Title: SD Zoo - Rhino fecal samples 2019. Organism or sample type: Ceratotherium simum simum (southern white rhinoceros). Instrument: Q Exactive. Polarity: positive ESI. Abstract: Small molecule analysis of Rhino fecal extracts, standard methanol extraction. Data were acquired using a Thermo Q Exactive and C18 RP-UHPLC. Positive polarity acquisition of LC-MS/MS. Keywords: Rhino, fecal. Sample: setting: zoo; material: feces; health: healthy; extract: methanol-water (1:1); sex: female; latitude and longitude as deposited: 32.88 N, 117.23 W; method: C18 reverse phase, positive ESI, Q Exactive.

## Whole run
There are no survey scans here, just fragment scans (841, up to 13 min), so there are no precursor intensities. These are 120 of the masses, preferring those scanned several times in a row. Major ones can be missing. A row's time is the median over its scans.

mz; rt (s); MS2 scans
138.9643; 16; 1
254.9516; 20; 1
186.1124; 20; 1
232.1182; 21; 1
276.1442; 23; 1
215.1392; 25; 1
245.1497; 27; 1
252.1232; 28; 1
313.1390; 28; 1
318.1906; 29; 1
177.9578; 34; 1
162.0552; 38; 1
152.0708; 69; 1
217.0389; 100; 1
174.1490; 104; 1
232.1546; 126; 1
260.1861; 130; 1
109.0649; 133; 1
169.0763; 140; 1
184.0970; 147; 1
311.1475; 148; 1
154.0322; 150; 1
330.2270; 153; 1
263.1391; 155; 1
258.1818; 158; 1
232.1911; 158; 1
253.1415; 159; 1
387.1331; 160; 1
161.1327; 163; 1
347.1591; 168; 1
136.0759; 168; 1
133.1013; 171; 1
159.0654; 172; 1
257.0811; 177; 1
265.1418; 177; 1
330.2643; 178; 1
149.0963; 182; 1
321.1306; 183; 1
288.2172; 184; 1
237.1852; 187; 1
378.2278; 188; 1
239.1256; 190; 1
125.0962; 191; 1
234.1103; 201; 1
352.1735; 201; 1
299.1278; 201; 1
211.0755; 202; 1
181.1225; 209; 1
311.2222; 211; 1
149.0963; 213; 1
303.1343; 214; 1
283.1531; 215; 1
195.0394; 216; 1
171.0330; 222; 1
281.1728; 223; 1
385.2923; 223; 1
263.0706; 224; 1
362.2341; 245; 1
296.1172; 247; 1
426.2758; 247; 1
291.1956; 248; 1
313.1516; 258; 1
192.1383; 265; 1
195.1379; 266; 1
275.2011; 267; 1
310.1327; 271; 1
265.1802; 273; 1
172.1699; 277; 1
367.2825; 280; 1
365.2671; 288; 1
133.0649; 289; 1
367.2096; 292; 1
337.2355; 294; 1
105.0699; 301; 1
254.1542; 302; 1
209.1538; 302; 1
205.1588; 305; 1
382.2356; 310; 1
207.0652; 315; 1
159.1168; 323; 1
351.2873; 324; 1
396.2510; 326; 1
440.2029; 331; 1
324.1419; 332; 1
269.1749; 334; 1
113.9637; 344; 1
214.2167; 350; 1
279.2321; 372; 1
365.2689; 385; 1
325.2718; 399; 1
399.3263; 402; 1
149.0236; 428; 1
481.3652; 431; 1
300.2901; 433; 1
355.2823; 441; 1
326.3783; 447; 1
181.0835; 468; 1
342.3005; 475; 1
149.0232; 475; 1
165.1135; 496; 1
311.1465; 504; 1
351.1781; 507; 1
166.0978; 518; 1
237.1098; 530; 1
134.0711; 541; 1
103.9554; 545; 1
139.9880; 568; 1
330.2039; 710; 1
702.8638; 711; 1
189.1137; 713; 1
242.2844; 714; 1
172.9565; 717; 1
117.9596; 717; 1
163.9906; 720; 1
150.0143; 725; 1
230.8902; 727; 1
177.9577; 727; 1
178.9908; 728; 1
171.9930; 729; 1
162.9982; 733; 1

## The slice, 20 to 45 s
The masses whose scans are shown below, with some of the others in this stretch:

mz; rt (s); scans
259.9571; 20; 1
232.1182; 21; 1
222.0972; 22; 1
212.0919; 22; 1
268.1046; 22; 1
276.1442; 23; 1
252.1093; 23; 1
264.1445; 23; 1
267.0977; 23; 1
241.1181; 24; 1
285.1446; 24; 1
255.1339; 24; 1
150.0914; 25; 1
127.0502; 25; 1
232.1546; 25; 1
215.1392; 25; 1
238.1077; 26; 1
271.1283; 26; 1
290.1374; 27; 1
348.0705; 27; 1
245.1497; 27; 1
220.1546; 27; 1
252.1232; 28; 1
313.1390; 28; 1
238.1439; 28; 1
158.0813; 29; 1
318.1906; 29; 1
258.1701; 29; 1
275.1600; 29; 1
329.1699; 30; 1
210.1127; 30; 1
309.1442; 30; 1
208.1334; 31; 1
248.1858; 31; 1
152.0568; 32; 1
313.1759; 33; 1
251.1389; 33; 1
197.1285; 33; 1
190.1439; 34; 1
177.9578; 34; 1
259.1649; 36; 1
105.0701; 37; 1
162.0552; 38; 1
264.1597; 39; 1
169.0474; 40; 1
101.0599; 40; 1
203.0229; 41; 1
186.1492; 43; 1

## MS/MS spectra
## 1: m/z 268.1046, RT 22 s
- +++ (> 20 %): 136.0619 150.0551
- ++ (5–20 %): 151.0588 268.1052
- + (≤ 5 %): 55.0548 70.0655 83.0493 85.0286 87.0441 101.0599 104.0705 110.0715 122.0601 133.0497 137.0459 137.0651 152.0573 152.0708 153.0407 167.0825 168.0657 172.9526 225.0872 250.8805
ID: [M+H]+ of C10H13N5O4, probably Adenosine, Nc1ncnc2c1ncn2C1OC(CO)C(O)C1O. Class: Purine nucleosides.
Chance of each structure for C10H13N5O4 [M+H]+:
  Adenosine, Nc1ncnc2c1ncn2C1OC(CO)C(O)C1O (0.76)
  none of these (0.24)
Assigned peaks:
  m/z 101.0599 C5H9O2+
  m/z 136.0619 C5H6N5+ protonated adenine
  m/z 150.0551 C8H8NO2+
  m/z 268.1052 precursor

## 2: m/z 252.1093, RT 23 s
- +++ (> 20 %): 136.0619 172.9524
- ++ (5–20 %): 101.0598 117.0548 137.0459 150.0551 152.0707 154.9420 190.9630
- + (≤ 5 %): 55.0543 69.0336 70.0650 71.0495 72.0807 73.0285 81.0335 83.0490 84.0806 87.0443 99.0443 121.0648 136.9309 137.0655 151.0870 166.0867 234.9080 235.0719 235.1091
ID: Tentatively Deoxyadenosine, Nc1ncnc2c1ncn2C1CC(O)C(CO)O1 (C10H13N5O3, [M+H]+). A better scan would help confirm this.
Chance of each structure for C10H13N5O3 [M+H]+:
  Deoxyadenosine, Nc1ncnc2c1ncn2C1CC(O)C(CO)O1 (0.62)
  none of these (0.38)
Assigned peaks:
  m/z 99.0443 C5H7O2+
  m/z 101.0598 C5H9O2+
  m/z 117.0548 C5H9O3+
  m/z 136.0619 C5H6N5+
  m/z 137.0459 C5H5N4O+
  m/z 150.0551 C8H8NO2+
  m/z 152.0707 C8H10NO2+

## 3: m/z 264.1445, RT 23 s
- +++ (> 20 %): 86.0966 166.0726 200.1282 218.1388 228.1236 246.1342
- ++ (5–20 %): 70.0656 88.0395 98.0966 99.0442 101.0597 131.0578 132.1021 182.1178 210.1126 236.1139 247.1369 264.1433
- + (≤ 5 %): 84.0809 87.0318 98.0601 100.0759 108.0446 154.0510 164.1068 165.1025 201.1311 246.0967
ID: Likely formula C11H21NO6 ([M+H]+, ion C11H22NO6+). Class: Carboxylic acids and derivatives.
Chance of each structure for C11H21NO6 [M+H]+:
  CC(C)CC(NCC(=O)C(O)C(O)CO)C(=O)O (0.19)
  CC(C)CC(NCC1(O)OCC(O)C1O)C(=O)O (in silico) (0.06)
  none of these (0.75)
Assigned peaks:
  m/z 70.0656 C4H8N+
  m/z 84.0809 C5H10N+
  m/z 86.0966 C5H12N+
  m/z 88.0395 C3H6NO2+
  m/z 98.0966 C6H12N+
  m/z 99.0442 C5H7O2+
  m/z 100.0759 C5H10NO+
  m/z 101.0597 C5H9O2+
  m/z 108.0446 C6H6NO+
  m/z 132.1021 C6H14NO2+
  m/z 164.1068 C10H14NO+
  m/z 182.1178 C10H16NO2+
  m/z 200.1282 C10H18NO3+
  m/z 210.1126 C11H16NO3+
  m/z 218.1388 C10H20NO4+
  m/z 228.1236 C11H18NO4+
  m/z 236.1139 C9H18NO6+
  m/z 246.1342 C11H20NO5+
  m/z 264.1433 precursor

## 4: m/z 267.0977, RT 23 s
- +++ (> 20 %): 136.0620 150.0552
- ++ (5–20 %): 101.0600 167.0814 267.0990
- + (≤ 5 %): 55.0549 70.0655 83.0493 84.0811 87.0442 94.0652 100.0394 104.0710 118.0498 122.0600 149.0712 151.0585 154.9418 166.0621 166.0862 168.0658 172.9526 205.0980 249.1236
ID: Tentative formulas, best first: C12H15N2O5+ 0.44. Fragments with one fitting formula: 167.0814 C8H11N2O2+, 136.0620 C5H6N5+, 101.0600 C5H9O2+. Often a marker: 136.0620 (protonated adenine); isomers are possible.

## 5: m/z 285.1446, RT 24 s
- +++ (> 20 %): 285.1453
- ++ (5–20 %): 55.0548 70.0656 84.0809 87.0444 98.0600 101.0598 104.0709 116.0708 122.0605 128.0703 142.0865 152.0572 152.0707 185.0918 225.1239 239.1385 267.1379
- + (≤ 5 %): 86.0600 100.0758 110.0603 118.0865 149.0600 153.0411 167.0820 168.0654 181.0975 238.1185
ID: Tentative composition C13H21N2O5+. Class: Carboxylic acids and derivatives. A better scan would help confirm this.
Assigned peaks:
  m/z 55.0548 C4H7+
  m/z 70.0656 C4H8N+
  m/z 84.0809 C5H10N+
  m/z 86.0600 C4H8NO+
  m/z 87.0444 C4H7O2+
  m/z 98.0600 C5H8NO+
  m/z 100.0758 C5H10NO+
  m/z 101.0598 C5H9O2+
  m/z 104.0709 C4H10NO2+
  m/z 110.0603 C6H8NO+
  m/z 116.0708 C5H10NO2+
  m/z 118.0865 C5H12NO2+
  m/z 122.0605 C7H8NO+
  m/z 128.0703 C6H10NO2+
  m/z 142.0865 C7H12NO2+
  m/z 149.0600 C9H9O2+
  m/z 152.0707 C8H10NO2+
  m/z 167.0820 C8H11N2O2+
  m/z 168.0654 C8H10NO3+
  m/z 181.0975 C9H13N2O2+
  m/z 185.0918 C8H13N2O3+
  m/z 225.1239 C11H17N2O3+
  m/z 239.1385 C12H19N2O3+
  m/z 285.1453 precursor

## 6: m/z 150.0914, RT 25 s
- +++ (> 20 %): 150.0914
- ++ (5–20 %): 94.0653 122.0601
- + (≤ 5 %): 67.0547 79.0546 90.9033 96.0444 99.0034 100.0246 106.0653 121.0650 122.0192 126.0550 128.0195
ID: The ion is C9H12NO+.
Assigned peaks:
  m/z 67.0547 C5H7+
  m/z 79.0546 C6H7+
  m/z 94.0653 C6H8N+
  m/z 96.0444 C5H6NO+
  m/z 106.0653 C7H8N+
  m/z 121.0650 C8H9O+
  m/z 122.0601 C7H8NO+
  m/z 150.0914 precursor

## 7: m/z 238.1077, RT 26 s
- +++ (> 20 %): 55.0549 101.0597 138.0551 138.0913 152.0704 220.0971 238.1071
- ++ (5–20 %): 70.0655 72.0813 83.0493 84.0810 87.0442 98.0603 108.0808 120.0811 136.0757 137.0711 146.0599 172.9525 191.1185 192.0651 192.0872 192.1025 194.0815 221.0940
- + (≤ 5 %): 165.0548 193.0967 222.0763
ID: The ion is C12H16NO4+.
Assigned peaks:
  m/z 55.0549 C4H7+
  m/z 70.0655 C4H8N+
  m/z 72.0813 C4H10N+
  m/z 83.0493 C5H7O+
  m/z 84.0810 C5H10N+
  m/z 87.0442 C4H7O2+
  m/z 98.0603 C5H8NO+
  m/z 101.0597 C5H9O2+
  m/z 108.0808 C7H10N+
  m/z 120.0811 C8H10N+
  m/z 136.0757 C8H10NO+
  m/z 138.0551 C7H8NO2+
  m/z 138.0913 C8H12NO+
  m/z 146.0599 C9H8NO+
  m/z 152.0704 C8H10NO2+
  m/z 165.0548 C9H9O3+
  m/z 192.0651 C10H10NO3+
  m/z 192.1025 C11H14NO2+
  m/z 194.0815 C10H12NO3+
  m/z 220.0971 C12H14NO3+
  m/z 222.0763 C11H12NO4+
  m/z 238.1071 precursor

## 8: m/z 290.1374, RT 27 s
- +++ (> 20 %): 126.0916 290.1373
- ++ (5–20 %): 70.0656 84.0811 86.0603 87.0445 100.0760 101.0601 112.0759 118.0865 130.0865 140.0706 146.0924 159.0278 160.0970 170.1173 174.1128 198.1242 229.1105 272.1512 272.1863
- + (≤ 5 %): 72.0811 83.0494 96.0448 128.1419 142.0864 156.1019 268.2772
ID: Fragments with one fitting formula: 174.1128 C8H16NO3+, 160.0970 C7H14NO3+, 156.1019 C8H14NO2+, 146.0924 C5H12N3O2+, 142.0864 C7H12NO2+, 140.0706 C7H10NO2+, 130.0865 C6H12NO2+, 126.0916 C7H12NO+, 118.0865 C5H12NO2+, 112.0759 C6H10NO+, 101.0601 C5H9O2+, 100.0760 C5H10NO+, 96.0448 C5H6NO+, 87.0445 C4H7O2+, 86.0603 C4H8NO+, 84.0811 C5H10N+, 83.0494 C5H7O+, 72.0811 C4H10N+, 70.0656 C4H8N+. Often a marker: 84.0811 (lysine or pipecolate immonium), 70.0656 (proline immonium); isomers are possible.

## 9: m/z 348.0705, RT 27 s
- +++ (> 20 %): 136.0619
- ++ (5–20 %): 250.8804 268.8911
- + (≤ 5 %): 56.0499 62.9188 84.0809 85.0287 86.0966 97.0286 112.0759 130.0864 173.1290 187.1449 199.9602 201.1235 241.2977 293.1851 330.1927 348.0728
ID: Tentatively adenosine 5'-monophosphate, Nc1ncnc2c1ncn2C1OC(COP(=O)(O)O)C(O)C1O (C10H14N5O7P, [M+H]+). Class: Purine nucleotides.
Chance of each structure for C10H14N5O7P [M+H]+:
  adenosine 5'-monophosphate, Nc1ncnc2c1ncn2C1OC(COP(=O)(O)O)C(O)C1O (0.60)
  7-(5-O-phosphono-ribofuranosyl)-7H-purin-2-amine, N=c1nc2ncn(C3OC(COP(=O)(O)O)C(O)C3O)c2c[nH]1 (0.05)
  Alpha-adenosine monophosphate, Nc1ncnc2ncn(C3OC(COP(=O)(O)O)C(O)C3O)c12 (0.04)
  2'-Adenylic acid, Nc1ncnc2c1ncn2C1OC(CO)C(O)C1OP(=O)(O)O (0.03)
  none of these (0.28)
Assigned peaks:
  m/z 136.0619 C5H6N5+
  m/z 348.0728 precursor

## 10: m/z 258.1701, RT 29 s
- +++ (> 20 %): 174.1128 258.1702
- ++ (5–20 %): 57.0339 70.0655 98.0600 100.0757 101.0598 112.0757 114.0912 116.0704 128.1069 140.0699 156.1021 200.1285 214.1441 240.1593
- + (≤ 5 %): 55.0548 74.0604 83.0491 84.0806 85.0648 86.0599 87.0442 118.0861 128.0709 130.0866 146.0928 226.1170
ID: The ion is C13H24NO4+.
Assigned peaks:
  m/z 55.0548 C4H7+
  m/z 57.0339 C3H5O+
  m/z 70.0655 C4H8N+
  m/z 74.0604 C3H8NO+
  m/z 83.0491 C5H7O+
  m/z 84.0806 C5H10N+
  m/z 85.0648 C5H9O+
  m/z 86.0599 C4H8NO+
  m/z 87.0442 C4H7O2+
  m/z 98.0600 C5H8NO+
  m/z 100.0757 C5H10NO+
  m/z 101.0598 C5H9O2+
  m/z 112.0757 C6H10NO+
  m/z 114.0912 C6H12NO+
  m/z 116.0704 C5H10NO2+
  m/z 118.0861 C5H12NO2+
  m/z 128.0709 C6H10NO2+
  m/z 128.1069 C7H14NO+
  m/z 130.0866 C6H12NO2+
  m/z 140.0699 C7H10NO2+
  m/z 156.1021 C8H14NO2+
  m/z 174.1128 C8H16NO3+
  m/z 200.1285 C10H18NO3+
  m/z 214.1441 C11H20NO3+
  m/z 240.1593 C13H22NO3+
  m/z 258.1702 precursor

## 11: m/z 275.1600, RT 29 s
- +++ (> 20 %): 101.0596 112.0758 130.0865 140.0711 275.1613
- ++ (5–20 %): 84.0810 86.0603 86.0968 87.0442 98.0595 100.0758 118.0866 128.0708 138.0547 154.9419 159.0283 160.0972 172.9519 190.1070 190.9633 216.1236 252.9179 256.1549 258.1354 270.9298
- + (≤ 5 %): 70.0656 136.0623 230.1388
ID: Tentative composition C12H23N2O5+. Another ion of the same compound would help confirm this.
Assigned peaks:
  m/z 70.0656 C4H8N+
  m/z 84.0810 C5H10N+
  m/z 86.0603 C4H8NO+
  m/z 86.0968 C5H12N+
  m/z 87.0442 C4H7O2+
  m/z 98.0595 C5H8NO+
  m/z 100.0758 C5H10NO+
  m/z 101.0596 C5H9O2+
  m/z 112.0758 C6H10NO+
  m/z 118.0866 C5H12NO2+
  m/z 128.0708 C6H10NO2+
  m/z 130.0865 C6H12NO2+
  m/z 138.0547 C7H8NO2+
  m/z 140.0711 C7H10NO2+
  m/z 159.0283 C6H7O5+
  m/z 160.0972 C7H14NO3+
  m/z 190.1070 C8H16NO4+
  m/z 216.1236 C10H18NO4+
  m/z 230.1388 C11H20NO4+
  m/z 275.1613 precursor

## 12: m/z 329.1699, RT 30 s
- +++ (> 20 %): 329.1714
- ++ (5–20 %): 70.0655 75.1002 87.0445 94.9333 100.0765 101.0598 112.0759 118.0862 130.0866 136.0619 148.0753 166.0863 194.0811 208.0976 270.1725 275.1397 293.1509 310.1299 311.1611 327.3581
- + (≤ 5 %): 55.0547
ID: Tentative composition C15H25N2O6+. A better scan would help confirm this.
Assigned peaks:
  m/z 55.0547 C4H7+
  m/z 70.0655 C4H8N+
  m/z 87.0445 C4H7O2+
  m/z 100.0765 C5H10NO+
  m/z 101.0598 C5H9O2+
  m/z 112.0759 C6H10NO+
  m/z 118.0862 C5H12NO2+
  m/z 130.0866 C6H12NO2+
  m/z 148.0753 C9H10NO+
  m/z 166.0863 C9H12NO2+
  m/z 194.0811 C10H12NO3+
  m/z 208.0976 C11H14NO3+
  m/z 275.1397 C15H19N2O3+
  m/z 293.1509 C15H21N2O4+
  m/z 311.1611 C15H23N2O5+
  m/z 329.1714 precursor

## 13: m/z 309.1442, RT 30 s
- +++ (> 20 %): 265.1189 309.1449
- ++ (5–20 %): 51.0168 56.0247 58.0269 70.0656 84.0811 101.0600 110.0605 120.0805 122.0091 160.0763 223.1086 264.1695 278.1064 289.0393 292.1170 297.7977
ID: Tentative composition C15H21N2O5+. A better scan would help confirm this.
Assigned peaks:
  m/z 70.0656 C4H8N+
  m/z 84.0811 C5H10N+
  m/z 101.0600 C5H9O2+
  m/z 110.0605 C6H8NO+
  m/z 120.0805 C8H10N+
  m/z 122.0091 C2H4NO5+
  m/z 160.0763 C10H10NO+
  m/z 223.1086 C11H15N2O3+
  m/z 265.1189 C13H17N2O4+
  m/z 309.1449 precursor

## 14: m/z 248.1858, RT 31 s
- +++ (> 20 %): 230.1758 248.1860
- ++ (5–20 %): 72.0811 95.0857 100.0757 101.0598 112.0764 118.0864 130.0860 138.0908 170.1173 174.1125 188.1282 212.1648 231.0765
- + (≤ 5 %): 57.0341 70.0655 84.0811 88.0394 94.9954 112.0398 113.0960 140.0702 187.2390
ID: The ion is C12H26NO4+.
Assigned peaks:
  m/z 57.0341 C3H5O+
  m/z 70.0655 C4H8N+
  m/z 72.0811 C4H10N+
  m/z 84.0811 C5H10N+
  m/z 88.0394 C3H6NO2+
  m/z 95.0857 C7H11+
  m/z 100.0757 C5H10NO+
  m/z 101.0598 C5H9O2+
  m/z 112.0398 C5H6NO2+
  m/z 112.0764 C6H10NO+
  m/z 113.0960 C7H13O+
  m/z 118.0864 C5H12NO2+
  m/z 130.0860 C6H12NO2+
  m/z 170.1173 C9H16NO2+
  m/z 174.1125 C8H16NO3+
  m/z 188.1282 C9H18NO3+
  m/z 212.1648 C12H22NO2+
  m/z 230.1758 C12H24NO3+
  m/z 248.1860 precursor

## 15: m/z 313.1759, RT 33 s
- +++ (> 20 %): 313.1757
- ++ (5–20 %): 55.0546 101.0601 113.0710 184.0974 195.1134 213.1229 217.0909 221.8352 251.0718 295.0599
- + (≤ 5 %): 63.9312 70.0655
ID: Likely formula C15H24N2O5 ([M+H]+, ion C15H25N2O5+). A better scan would help confirm this.
Assigned peaks:
  m/z 55.0546 C4H7+
  m/z 70.0655 C4H8N+
  m/z 101.0601 C5H9O2+
  m/z 113.0710 C5H9N2O+
  m/z 184.0974 C9H14NO3+
  m/z 195.1134 C10H15N2O2+
  m/z 213.1229 C10H17N2O3+
  m/z 313.1757 precursor

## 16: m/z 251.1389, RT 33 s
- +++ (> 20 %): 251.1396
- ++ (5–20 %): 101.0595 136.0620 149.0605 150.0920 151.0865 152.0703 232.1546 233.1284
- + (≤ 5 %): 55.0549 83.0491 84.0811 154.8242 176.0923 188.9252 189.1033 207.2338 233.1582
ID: Tentative composition C13H19N2O3+. Another ion of the same compound would help confirm this.
Assigned peaks:
  m/z 55.0549 C4H7+
  m/z 83.0491 C5H7O+
  m/z 84.0811 C5H10N+
  m/z 101.0595 C5H9O2+
  m/z 149.0605 C9H9O2+
  m/z 150.0920 C9H12NO+
  m/z 151.0865 C8H11N2O+
  m/z 152.0703 C8H10NO2+
  m/z 189.1033 C11H13N2O+
  m/z 233.1284 C13H17N2O2+
  m/z 251.1396 precursor

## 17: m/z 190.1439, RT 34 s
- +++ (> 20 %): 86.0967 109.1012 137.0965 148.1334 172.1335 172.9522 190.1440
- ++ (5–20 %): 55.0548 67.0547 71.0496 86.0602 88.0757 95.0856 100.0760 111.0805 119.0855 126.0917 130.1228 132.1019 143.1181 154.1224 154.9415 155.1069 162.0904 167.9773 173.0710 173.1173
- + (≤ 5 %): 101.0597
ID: The ion is C9H20NO3+.
Assigned peaks:
  m/z 55.0548 C4H7+
  m/z 67.0547 C5H7+
  m/z 71.0496 C4H7O+
  m/z 86.0602 C4H8NO+
  m/z 86.0967 C5H12N+
  m/z 88.0757 C4H10NO+
  m/z 95.0856 C7H11+
  m/z 100.0760 C5H10NO+
  m/z 101.0597 C5H9O2+
  m/z 109.1012 C8H13+
  m/z 111.0805 C7H11O+
  m/z 119.0855 C9H11+
  m/z 126.0917 C7H12NO+
  m/z 130.1228 C7H16NO+
  m/z 132.1019 C6H14NO2+
  m/z 137.0965 C9H13O+
  m/z 148.1334 C7H18NO2+
  m/z 154.1224 C9H16NO+
  m/z 155.1069 C9H15O2+
  m/z 172.1335 C9H18NO2+
  m/z 173.1173 C9H17O3+
  m/z 190.1440 precursor

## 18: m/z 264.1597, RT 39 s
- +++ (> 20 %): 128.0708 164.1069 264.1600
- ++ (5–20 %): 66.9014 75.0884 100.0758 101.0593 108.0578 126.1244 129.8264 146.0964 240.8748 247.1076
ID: The ion is C15H22NO3+.
Assigned peaks:
  m/z 100.0758 C5H10NO+
  m/z 101.0593 C5H9O2+
  m/z 108.0578 C7H8O+•
  m/z 128.0708 C6H10NO2+
  m/z 146.0964 C10H12N+
  m/z 164.1069 C10H14NO+
  m/z 264.1600 precursor

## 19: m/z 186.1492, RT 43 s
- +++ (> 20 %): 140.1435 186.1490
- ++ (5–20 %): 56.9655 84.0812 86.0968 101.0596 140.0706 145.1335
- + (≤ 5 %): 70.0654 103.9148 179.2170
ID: Likely formula C10H19NO2 ([M+H]+, ion C10H20NO2+).
Assigned peaks:
  m/z 70.0654 C4H8N+
  m/z 84.0812 C5H10N+
  m/z 86.0968 C5H12N+
  m/z 101.0596 C5H9O2+
  m/z 140.1435 C9H18N+
  m/z 186.1490 precursor

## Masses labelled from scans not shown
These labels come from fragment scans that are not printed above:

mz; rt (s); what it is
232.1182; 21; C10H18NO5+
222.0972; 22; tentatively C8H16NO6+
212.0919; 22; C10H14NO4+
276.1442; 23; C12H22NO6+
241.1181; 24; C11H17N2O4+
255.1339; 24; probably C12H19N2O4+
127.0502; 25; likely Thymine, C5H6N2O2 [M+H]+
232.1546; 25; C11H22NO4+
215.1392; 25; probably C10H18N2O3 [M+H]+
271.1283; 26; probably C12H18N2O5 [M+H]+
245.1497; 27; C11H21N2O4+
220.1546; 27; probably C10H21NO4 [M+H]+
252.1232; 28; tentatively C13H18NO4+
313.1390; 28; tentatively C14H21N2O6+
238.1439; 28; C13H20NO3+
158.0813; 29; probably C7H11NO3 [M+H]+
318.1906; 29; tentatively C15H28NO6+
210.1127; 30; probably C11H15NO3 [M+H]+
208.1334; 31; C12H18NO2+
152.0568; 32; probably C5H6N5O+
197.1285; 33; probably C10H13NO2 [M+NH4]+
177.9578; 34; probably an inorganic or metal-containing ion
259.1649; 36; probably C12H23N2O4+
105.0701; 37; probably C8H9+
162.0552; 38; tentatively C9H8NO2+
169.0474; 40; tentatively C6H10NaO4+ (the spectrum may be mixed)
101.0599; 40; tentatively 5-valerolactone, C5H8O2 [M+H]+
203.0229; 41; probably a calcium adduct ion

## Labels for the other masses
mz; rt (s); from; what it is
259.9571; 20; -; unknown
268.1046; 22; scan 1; likely Adenosine, C10H13N5O4 [M+H]+
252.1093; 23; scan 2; tentatively Deoxyadenosine, C10H13N5O3 [M+H]+
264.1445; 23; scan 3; probably C11H21NO6 [M+H]+
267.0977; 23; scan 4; unknown
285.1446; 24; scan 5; tentatively C13H21N2O5+
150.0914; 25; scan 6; C9H12NO+
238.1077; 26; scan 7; C12H16NO4+
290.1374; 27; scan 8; unknown
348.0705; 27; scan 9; tentatively adenosine 5'-monophosphate, C10H14N5O7P [M+H]+
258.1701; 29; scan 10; C13H24NO4+
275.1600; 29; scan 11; tentatively C12H23N2O5+
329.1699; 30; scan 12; tentatively C15H25N2O6+
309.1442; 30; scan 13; tentatively C15H21N2O5+
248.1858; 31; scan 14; C12H26NO4+
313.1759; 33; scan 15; probably C15H24N2O5 [M+H]+
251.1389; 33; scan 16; tentatively C13H19N2O3+
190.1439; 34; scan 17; C9H20NO3+
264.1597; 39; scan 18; C15H22NO3+
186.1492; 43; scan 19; probably C10H19NO2 [M+H]+